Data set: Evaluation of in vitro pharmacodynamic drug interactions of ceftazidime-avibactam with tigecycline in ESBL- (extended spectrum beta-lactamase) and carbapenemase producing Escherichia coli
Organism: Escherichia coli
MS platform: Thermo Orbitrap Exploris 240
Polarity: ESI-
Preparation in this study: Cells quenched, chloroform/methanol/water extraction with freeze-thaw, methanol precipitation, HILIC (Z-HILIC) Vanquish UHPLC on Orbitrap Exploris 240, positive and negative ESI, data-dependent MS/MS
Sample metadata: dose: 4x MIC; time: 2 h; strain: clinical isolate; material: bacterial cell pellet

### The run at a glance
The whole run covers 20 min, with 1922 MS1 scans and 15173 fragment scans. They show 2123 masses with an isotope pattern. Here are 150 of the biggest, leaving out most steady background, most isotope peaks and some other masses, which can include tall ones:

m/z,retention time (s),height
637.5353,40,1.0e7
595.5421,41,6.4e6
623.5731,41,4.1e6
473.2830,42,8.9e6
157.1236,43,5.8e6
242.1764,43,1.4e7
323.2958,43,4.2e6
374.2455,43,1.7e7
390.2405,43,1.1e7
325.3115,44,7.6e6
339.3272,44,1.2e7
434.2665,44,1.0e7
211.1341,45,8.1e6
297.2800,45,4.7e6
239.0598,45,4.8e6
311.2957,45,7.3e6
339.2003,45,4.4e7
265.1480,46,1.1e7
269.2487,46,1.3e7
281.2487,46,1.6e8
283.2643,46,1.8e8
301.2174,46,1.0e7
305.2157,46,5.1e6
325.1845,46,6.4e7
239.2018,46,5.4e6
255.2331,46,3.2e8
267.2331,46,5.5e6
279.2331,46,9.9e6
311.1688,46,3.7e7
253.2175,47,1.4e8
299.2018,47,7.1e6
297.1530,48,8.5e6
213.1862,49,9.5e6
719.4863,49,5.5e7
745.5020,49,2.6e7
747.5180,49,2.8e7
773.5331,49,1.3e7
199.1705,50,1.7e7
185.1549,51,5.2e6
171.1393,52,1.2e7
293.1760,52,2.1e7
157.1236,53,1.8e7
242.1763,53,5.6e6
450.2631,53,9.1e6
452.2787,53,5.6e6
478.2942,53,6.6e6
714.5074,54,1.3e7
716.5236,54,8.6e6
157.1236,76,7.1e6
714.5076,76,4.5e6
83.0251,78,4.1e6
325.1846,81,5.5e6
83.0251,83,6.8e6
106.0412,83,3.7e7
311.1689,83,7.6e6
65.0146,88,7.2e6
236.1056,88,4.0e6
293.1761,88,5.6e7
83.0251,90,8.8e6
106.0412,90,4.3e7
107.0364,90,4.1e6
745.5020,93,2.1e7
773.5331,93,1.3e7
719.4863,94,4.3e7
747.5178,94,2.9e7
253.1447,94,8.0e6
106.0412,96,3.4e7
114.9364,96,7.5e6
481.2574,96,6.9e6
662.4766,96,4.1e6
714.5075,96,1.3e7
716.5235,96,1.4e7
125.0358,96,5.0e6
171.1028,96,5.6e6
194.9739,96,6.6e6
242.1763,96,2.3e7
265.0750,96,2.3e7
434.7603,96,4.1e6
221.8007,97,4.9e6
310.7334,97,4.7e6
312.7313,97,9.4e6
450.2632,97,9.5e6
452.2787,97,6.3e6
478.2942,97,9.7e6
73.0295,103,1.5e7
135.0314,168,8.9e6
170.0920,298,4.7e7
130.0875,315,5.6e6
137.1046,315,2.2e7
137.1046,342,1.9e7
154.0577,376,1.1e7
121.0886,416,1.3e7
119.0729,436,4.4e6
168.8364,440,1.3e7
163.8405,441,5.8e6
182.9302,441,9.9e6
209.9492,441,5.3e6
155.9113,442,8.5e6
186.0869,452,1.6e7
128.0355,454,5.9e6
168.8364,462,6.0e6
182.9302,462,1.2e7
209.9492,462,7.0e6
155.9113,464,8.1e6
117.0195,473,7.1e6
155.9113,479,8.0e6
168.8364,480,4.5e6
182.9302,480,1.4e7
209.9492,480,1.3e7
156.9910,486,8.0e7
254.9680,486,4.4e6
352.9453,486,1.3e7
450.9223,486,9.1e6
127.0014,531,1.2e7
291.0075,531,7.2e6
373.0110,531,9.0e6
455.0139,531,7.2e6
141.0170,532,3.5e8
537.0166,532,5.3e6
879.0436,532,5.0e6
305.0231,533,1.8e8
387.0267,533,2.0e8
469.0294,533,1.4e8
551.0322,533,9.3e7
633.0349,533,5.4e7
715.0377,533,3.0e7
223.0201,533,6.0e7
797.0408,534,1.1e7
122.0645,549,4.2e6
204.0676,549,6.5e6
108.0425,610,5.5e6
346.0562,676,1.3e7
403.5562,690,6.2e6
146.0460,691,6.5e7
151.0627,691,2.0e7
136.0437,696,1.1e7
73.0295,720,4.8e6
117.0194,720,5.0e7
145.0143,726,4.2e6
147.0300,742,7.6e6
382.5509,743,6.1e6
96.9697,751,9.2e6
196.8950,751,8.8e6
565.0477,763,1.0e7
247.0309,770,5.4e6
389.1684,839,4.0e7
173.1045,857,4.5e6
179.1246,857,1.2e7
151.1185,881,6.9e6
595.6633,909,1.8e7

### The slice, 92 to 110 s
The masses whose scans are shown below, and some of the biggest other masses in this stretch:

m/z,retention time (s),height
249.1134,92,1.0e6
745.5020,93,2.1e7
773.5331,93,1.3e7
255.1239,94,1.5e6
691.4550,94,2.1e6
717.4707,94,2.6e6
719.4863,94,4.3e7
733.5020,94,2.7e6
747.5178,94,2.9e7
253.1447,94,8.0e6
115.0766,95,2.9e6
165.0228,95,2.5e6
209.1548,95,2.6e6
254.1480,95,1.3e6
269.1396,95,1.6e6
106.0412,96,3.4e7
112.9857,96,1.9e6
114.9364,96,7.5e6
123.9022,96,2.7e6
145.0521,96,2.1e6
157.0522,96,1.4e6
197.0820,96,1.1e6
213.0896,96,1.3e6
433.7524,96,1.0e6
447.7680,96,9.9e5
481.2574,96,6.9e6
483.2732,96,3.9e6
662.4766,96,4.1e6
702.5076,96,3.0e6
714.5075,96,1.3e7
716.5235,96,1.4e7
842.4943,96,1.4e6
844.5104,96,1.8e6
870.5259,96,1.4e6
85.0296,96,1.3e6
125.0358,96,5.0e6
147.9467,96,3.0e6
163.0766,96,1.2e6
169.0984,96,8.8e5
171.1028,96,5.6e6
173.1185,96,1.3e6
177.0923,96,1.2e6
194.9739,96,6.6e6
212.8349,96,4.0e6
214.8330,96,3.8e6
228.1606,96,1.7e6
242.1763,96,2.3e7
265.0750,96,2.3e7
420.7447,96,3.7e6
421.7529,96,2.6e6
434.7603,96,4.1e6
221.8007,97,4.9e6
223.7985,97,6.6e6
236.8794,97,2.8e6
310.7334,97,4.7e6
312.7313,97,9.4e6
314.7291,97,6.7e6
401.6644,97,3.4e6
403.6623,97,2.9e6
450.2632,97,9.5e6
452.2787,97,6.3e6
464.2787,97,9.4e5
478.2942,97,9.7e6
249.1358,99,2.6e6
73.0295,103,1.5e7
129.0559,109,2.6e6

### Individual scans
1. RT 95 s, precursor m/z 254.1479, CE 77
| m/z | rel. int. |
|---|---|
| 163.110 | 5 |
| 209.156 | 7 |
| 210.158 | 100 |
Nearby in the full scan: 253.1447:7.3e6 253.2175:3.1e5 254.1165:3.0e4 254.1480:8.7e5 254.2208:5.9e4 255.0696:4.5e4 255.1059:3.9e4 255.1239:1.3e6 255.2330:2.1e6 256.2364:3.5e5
Ion formula C14H21O4-; adduct and structure open. What was isolated is the M+1 isotope of that ion.

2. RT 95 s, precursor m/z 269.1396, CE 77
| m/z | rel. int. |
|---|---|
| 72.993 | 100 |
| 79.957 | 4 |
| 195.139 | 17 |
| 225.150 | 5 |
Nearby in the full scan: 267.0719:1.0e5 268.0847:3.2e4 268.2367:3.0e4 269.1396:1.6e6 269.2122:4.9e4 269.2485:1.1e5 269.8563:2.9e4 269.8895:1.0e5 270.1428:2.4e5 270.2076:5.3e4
Tentatively O=C(O)C(O)C(C(=O)O)C12CCCCC1CCCC2 (C14H22O5, [M-H]-). Estimated probability 0.51.
Assigned peaks: 225.150: C13H21O3- (loss of CO2); 195.139: C12H19O2- (loss of C2H2O3); 72.993: C2HO3- (loss of C12H20O2)
Chance of each structure for C14H22O5 [M-H]-: O=C(O)C(O)C(C(=O)O)C12CCCCC1CCCC2: 0.51; O=C(O)C(O)C(C(=O)O)C1CCCC2CCCCC21: 0.05; none of these: 0.44

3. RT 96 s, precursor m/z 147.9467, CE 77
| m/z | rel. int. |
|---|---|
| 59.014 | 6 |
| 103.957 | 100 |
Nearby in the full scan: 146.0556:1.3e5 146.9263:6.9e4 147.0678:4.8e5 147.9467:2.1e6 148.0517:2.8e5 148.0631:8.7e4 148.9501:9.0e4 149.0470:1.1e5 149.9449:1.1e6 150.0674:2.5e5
Reads as inorganic or metal-containing ion. Estimated probability 0.80.

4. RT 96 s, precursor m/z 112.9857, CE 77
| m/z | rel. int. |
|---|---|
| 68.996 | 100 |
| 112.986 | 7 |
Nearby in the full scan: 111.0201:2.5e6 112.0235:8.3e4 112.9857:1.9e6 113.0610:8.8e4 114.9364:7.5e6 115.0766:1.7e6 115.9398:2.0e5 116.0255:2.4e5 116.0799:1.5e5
Tentatively Trifluoroacetic acid, O=C(O)C(F)(F)F or a related isomer (C2HF3O2, [M-H]-). Estimated probability 0.52. Class: Carboxylic acids and derivatives.
Assigned peaks: 112.986: C2F3O2- precursor; 68.996: CF3- (loss of CO2)
Chance of each structure for C2HF3O2 [M-H]-: Trifluoroacetic acid, O=C(O)C(F)(F)F: 0.49; none of these: 0.51

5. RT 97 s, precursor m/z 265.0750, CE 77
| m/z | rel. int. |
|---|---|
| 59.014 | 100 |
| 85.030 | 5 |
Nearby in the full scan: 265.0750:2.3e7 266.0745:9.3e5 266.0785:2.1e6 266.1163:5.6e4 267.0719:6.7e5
Ion C10H17O6S-, likely [M-H]- of C10H18O6S; structure open. A better scan would help confirm this. Estimated probability 0.72.
Assigned peaks: 85.030: C4H5O2- (loss of C6H12O4S); 59.014: C2H3O2-

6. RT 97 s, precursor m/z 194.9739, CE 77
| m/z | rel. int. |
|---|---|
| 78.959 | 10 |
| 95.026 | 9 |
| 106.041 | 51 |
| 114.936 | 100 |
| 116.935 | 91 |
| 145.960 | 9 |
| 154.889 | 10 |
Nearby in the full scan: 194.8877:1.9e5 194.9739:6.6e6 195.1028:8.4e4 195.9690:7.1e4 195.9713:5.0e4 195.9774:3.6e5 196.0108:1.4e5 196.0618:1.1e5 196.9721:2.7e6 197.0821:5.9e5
Reads as inorganic or metal-containing ion. A better scan would help confirm this. Estimated probability 0.78.

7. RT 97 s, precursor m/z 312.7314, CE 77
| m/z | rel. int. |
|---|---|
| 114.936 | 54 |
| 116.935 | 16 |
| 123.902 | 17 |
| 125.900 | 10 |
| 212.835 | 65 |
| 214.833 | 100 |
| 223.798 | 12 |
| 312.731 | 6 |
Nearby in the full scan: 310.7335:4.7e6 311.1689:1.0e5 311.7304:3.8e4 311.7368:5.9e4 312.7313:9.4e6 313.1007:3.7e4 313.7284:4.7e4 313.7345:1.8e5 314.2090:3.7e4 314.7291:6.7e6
Reads as inorganic or metal-containing ion. Estimated probability 0.80.

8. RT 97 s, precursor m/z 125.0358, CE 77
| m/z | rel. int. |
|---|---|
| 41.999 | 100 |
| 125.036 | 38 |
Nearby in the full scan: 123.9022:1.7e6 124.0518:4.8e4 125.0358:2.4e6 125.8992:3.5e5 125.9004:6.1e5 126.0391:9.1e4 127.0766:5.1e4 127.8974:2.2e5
Ion formula C5H5N2O2-; adduct and structure open. A better scan would help confirm this. Estimated probability 0.98.
Assigned peaks: 125.036: C5H5N2O2- precursor; 41.999: CNO- (loss of C4H5NO)
Chance of each structure for C5H6N2O2 [M-H]-: Thymine, Cc1cnc(O)nc1O: 0.43; 6-methyl-1H-pyrimidine-2,4-dione, Cc1cc(=O)[nH]c(=O)[nH]1: 0.05; 2-methylimidazole-2-carboxylic acid, CC1(C(=O)O)N=CC=N1: 0.04; none of these: 0.48

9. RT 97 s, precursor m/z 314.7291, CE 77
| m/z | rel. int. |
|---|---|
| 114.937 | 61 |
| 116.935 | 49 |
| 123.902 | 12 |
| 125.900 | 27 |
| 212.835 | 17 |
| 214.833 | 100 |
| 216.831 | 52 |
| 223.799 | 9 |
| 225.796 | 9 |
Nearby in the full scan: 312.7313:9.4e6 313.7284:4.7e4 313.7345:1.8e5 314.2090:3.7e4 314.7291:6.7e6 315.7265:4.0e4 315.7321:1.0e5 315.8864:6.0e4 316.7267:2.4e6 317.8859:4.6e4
Reads as inorganic or metal-containing ion. Estimated probability 0.80.

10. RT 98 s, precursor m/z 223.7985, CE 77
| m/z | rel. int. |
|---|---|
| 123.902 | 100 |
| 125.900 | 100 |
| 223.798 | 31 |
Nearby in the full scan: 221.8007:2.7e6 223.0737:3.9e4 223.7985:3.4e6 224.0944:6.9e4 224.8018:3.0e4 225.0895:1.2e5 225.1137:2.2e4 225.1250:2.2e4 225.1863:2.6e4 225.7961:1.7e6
Reads as inorganic or metal-containing ion. A better scan would help confirm this. Estimated probability 0.78.

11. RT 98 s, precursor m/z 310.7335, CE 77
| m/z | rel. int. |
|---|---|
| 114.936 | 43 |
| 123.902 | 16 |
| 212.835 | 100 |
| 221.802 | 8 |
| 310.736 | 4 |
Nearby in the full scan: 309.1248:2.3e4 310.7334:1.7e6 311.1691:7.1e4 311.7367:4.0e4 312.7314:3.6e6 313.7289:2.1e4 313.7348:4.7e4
Reads as inorganic or metal-containing ion. Estimated probability 0.80.

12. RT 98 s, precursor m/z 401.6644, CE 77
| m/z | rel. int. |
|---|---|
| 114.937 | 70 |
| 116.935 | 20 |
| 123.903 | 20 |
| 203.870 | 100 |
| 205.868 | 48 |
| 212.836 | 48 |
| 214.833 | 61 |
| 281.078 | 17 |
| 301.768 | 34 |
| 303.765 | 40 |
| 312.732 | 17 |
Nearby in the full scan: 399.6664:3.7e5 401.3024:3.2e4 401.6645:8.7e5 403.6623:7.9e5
Reads as inorganic or metal-containing ion. Estimated probability 0.80.

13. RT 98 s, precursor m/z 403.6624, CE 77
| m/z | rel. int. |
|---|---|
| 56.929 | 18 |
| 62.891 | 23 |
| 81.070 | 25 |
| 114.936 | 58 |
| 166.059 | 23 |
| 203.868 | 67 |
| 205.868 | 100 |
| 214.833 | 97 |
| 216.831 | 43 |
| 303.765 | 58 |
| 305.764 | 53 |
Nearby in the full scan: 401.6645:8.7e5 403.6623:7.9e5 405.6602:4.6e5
Reads as inorganic or metal-containing ion. Estimated probability 0.80.

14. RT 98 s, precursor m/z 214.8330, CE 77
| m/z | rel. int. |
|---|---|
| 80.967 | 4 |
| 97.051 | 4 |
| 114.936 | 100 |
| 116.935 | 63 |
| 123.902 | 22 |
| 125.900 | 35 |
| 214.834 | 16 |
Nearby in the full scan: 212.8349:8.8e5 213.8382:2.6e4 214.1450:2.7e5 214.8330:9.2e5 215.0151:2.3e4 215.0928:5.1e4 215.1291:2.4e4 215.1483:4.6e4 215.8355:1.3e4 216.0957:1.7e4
Reads as inorganic or metal-containing ion. Estimated probability 0.80.

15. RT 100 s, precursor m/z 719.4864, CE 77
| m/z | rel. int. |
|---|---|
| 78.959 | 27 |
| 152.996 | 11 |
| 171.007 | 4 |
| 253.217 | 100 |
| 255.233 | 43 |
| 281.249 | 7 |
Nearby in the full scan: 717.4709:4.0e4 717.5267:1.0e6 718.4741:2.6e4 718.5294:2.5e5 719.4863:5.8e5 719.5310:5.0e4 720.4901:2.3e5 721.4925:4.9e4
The fragments point to phosphatidylglycerol (or its isomer BMP): PG 16:0_16:1, C38H73O10P, [M-H]-.
Assigned peaks: 281.249: C18H33O2-; 255.233: C16H31O2-; 253.217: C16H29O2-; 171.007: C3H8O6P-; 152.996: C3H6O5P-; 78.959: O3P-

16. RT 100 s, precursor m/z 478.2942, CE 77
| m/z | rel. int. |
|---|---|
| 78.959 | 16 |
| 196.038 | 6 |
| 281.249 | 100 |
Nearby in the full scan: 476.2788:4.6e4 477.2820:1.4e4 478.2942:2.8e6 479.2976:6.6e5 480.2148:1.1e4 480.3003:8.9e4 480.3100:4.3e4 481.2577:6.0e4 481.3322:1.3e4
[M-H]- of LPE 18:1, C23H46NO7P (rule-based lipid annotation).
Assigned peaks: 281.249: C18H33O2- (loss of C5H12NO5P); 196.038: C5H11NO5P-; 78.959: O3P-

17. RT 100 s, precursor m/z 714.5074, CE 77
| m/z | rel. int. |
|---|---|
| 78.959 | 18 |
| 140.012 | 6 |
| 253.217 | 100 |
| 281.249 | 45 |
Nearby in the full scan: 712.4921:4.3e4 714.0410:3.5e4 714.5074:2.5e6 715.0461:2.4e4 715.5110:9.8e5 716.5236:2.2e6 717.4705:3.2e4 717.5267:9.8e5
Level 3: PE 16:1_18:1 | C39H74NO8P | [M-H]-.
Assigned peaks: 281.249: C18H33O2-; 253.217: C16H29O2-; 140.012: C2H7NO4P-; 78.959: O3P-

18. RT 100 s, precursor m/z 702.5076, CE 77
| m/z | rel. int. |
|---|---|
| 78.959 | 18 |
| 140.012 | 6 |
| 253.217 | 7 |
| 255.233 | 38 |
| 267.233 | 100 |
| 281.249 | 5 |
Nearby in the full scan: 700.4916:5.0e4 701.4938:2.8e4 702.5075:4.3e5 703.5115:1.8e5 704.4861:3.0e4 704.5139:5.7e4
Lipid: PE 16:0_17:1 (C38H74NO8P, [M-H]-).
Assigned peaks: 281.249: C18H33O2-; 267.233: C17H31O2-; 255.233: C16H31O2-; 253.217: C16H29O2-; 140.012: C2H7NO4P-; 78.959: O3P-

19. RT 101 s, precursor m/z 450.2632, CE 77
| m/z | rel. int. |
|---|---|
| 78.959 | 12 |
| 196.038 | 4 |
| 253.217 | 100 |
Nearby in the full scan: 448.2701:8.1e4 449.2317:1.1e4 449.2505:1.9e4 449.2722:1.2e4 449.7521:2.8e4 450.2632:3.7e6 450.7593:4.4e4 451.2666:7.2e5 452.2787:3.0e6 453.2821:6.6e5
Level 3: LPE 16:1 | C21H42NO7P | [M-H]-.
Assigned peaks: 253.217: C16H29O2- (loss of C5H12NO5P); 196.038: C5H11NO5P-; 78.959: O3P-

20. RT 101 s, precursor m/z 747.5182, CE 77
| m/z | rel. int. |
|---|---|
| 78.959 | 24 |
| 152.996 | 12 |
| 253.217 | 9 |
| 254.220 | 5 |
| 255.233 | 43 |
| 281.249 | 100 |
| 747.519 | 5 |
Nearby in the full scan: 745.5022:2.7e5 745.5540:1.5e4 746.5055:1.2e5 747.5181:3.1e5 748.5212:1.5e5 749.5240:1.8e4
PG 16:0_18:1, C40H77O10P, [M-H]-; phosphatidylglycerol (or its isomer BMP) by its class-specific fragments.
Assigned peaks: 747.519: C40H76O10P- precursor; 281.249: C18H33O2-; 255.233: C16H31O2-; 253.217: C16H29O2-; 152.996: C3H6O5P-; 78.959: O3P-

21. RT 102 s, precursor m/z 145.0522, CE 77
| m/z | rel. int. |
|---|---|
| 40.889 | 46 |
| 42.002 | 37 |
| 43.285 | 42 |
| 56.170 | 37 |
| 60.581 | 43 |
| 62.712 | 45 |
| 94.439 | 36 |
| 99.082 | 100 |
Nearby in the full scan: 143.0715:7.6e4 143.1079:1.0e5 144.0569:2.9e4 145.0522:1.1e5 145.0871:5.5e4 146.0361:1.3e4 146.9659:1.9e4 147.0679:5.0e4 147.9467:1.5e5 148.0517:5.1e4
Ion formula C7H5N4-; adduct and structure open. A better scan would help confirm this. Some main peaks are unassigned, so the spectrum may be mixed.

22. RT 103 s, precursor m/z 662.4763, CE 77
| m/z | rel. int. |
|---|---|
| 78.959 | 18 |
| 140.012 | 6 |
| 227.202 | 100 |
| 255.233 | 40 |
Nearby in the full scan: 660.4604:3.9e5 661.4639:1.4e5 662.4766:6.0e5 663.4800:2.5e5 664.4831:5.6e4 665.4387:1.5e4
[M-H]- of PE 14:0_16:0, C35H70NO8P (rule-based lipid annotation).
Assigned peaks: 255.233: C16H31O2-; 227.202: C14H27O2-; 140.012: C2H7NO4P-; 78.959: O3P-

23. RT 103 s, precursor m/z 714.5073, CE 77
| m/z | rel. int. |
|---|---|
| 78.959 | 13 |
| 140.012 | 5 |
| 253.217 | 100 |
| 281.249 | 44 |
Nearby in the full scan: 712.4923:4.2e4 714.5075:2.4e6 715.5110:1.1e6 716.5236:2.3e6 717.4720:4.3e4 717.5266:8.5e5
PE 16:1_18:1, C39H74NO8P, [M-H]-; phosphatidylethanolamine by its class-specific fragments.
Assigned peaks: 281.249: C18H33O2-; 253.217: C16H29O2-; 140.012: C2H7NO4P-; 78.959: O3P-

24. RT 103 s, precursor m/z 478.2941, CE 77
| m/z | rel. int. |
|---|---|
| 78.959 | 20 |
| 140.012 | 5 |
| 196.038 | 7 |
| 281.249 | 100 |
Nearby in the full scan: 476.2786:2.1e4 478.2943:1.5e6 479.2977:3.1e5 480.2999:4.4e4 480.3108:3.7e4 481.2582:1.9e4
Level 3: LPE 18:1 | C23H46NO7P | [M-H]-.
Assigned peaks: 281.249: C18H33O2- (loss of C5H12NO5P); 196.038: C5H11NO5P-; 140.012: C2H7NO4P-; 78.959: O3P-

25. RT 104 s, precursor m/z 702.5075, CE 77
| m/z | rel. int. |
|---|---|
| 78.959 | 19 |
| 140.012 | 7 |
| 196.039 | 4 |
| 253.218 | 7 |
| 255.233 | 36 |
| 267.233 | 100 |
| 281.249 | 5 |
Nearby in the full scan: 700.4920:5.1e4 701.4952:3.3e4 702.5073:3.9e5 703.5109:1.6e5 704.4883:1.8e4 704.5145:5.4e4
The fragments point to phosphatidylethanolamine: PE 16:0_17:1, C38H74NO8P, [M-H]-.
Assigned peaks: 281.249: C18H33O2-; 267.233: C17H31O2-; 255.233: C16H31O2-; 253.218: C16H29O2-; 196.039: C5H11NO5P-; 140.012: C2H7NO4P-; 78.959: O3P-

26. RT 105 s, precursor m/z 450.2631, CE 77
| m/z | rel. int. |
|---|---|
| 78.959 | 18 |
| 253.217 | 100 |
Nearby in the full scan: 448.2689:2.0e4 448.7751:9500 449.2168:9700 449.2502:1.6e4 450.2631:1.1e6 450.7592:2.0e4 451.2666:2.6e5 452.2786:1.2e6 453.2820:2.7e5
lysophosphatidylethanolamine; LPE 16:1; C21H42NO7P; [M-H]-.
Assigned peaks: 253.217: C16H29O2- (loss of C5H12NO5P); 78.959: O3P-

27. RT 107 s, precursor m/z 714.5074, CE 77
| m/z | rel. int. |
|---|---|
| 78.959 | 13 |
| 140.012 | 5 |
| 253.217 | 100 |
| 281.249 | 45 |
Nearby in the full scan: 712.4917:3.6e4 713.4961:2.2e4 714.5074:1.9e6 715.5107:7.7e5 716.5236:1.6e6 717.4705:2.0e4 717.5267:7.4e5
The fragments point to phosphatidylethanolamine: PE 16:1_18:1, C39H74NO8P, [M-H]-.
Assigned peaks: 281.249: C18H33O2-; 253.217: C16H29O2-; 140.012: C2H7NO4P-; 78.959: O3P-

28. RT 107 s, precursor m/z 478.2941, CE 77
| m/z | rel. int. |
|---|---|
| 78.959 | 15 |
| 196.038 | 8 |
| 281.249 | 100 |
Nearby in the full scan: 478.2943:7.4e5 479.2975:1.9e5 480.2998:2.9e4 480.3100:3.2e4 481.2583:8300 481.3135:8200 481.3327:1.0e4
Fragments are those of a lysophosphatidylethanolamine. Mass fits LPE 18:1, C23H46NO7P, as [M-H]-.
Assigned peaks: 281.249: C18H33O2- (loss of C5H12NO5P); 196.038: C5H11NO5P-; 78.959: O3P-

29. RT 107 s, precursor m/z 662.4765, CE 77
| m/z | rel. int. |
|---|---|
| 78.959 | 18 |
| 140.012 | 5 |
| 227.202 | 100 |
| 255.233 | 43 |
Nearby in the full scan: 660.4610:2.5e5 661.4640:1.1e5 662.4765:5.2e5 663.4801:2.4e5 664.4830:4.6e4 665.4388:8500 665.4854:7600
Fragments are those of a phosphatidylethanolamine. Mass fits PE 14:0_16:0, C35H70NO8P, as [M-H]-.
Assigned peaks: 255.233: C16H31O2-; 227.202: C14H27O2-; 140.012: C2H7NO4P-; 78.959: O3P-

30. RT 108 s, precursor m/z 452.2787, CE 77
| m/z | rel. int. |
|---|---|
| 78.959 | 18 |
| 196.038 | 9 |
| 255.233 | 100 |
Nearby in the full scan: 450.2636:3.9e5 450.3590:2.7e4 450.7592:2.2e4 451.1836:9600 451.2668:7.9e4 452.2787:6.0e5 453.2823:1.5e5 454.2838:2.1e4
Level 3: LPE 16:0 | C21H44NO7P | [M-H]-.
Assigned peaks: 255.233: C16H31O2- (loss of C5H12NO5P); 196.038: C5H11NO5P-; 78.959: O3P-

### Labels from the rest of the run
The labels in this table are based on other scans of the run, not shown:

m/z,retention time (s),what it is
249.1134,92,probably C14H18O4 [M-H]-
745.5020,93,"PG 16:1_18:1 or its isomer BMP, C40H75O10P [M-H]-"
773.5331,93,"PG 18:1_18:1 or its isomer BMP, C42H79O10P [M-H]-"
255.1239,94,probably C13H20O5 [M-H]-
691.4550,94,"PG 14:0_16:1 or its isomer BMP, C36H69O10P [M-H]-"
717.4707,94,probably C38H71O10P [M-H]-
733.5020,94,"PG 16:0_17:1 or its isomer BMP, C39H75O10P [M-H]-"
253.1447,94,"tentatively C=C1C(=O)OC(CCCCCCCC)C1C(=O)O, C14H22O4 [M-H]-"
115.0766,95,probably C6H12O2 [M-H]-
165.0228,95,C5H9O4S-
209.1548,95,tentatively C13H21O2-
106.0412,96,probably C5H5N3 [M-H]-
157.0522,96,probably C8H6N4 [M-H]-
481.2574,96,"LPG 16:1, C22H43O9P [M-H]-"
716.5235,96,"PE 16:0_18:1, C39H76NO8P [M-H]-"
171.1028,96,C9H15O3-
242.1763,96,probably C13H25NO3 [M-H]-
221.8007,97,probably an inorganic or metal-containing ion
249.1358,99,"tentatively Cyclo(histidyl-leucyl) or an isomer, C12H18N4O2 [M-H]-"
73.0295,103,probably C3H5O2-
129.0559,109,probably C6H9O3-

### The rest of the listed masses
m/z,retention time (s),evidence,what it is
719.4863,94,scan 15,"PG 16:0_16:1 or its isomer BMP, C38H73O10P [M-H]-"
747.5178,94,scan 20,"PG 16:0_18:1 or its isomer BMP, C40H77O10P [M-H]-"
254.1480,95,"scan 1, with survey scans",probably an isotope peak of 253.1447
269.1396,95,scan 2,"tentatively O=C(O)C(O)C(C(=O)O)C12CCCCC1CCCC2, C14H22O5 [M-H]-"
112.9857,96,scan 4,"tentatively Trifluoroacetic acid or an isomer, C2HF3O2 [M-H]-, usually a lab contaminant"
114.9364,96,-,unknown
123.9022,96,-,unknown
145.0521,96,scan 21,probably C7H5N4- (the spectrum may be mixed)
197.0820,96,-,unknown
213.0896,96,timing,probably [2M-H]- of the molecule that gives 106.0412 (C5H5N3)
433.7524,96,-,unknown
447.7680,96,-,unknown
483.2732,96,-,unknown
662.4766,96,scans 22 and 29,"PE 14:0_16:0, C35H70NO8P [M-H]-"
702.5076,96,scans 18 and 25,"PE 16:0_17:1, C38H74NO8P [M-H]-"
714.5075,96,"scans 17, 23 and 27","PE 16:1_18:1, C39H74NO8P [M-H]-"
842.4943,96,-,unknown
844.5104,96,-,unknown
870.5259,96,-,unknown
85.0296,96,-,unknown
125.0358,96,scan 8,probably C5H5N2O2-
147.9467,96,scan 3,probably an inorganic or metal-containing ion
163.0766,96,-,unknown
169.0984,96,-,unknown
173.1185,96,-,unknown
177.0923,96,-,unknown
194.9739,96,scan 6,probably an inorganic or metal-containing ion
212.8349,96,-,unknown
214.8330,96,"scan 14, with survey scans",probably an isotope peak of 212.8349
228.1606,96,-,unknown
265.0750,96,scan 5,probably C10H18O6S [M-H]-
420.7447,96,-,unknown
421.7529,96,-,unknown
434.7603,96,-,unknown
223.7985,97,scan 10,probably an inorganic or metal-containing ion
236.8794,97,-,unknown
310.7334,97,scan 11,probably an inorganic or metal-containing ion
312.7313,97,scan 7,probably an inorganic or metal-containing ion
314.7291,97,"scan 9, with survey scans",probably an isotope peak of 312.7313
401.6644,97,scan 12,probably an inorganic or metal-containing ion
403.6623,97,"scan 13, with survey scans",probably an isotope peak of 401.6644
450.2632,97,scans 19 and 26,"LPE 16:1, C21H42NO7P [M-H]-"
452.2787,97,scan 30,"LPE 16:0, C21H44NO7P [M-H]-"
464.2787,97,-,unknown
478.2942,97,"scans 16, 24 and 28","LPE 18:1, C23H46NO7P [M-H]-"

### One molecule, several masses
- At 96 s, 2 masses probably come from one molecule, C5H5N3: 106.0412 [M-H]- and 213.0896 [2M-H]-.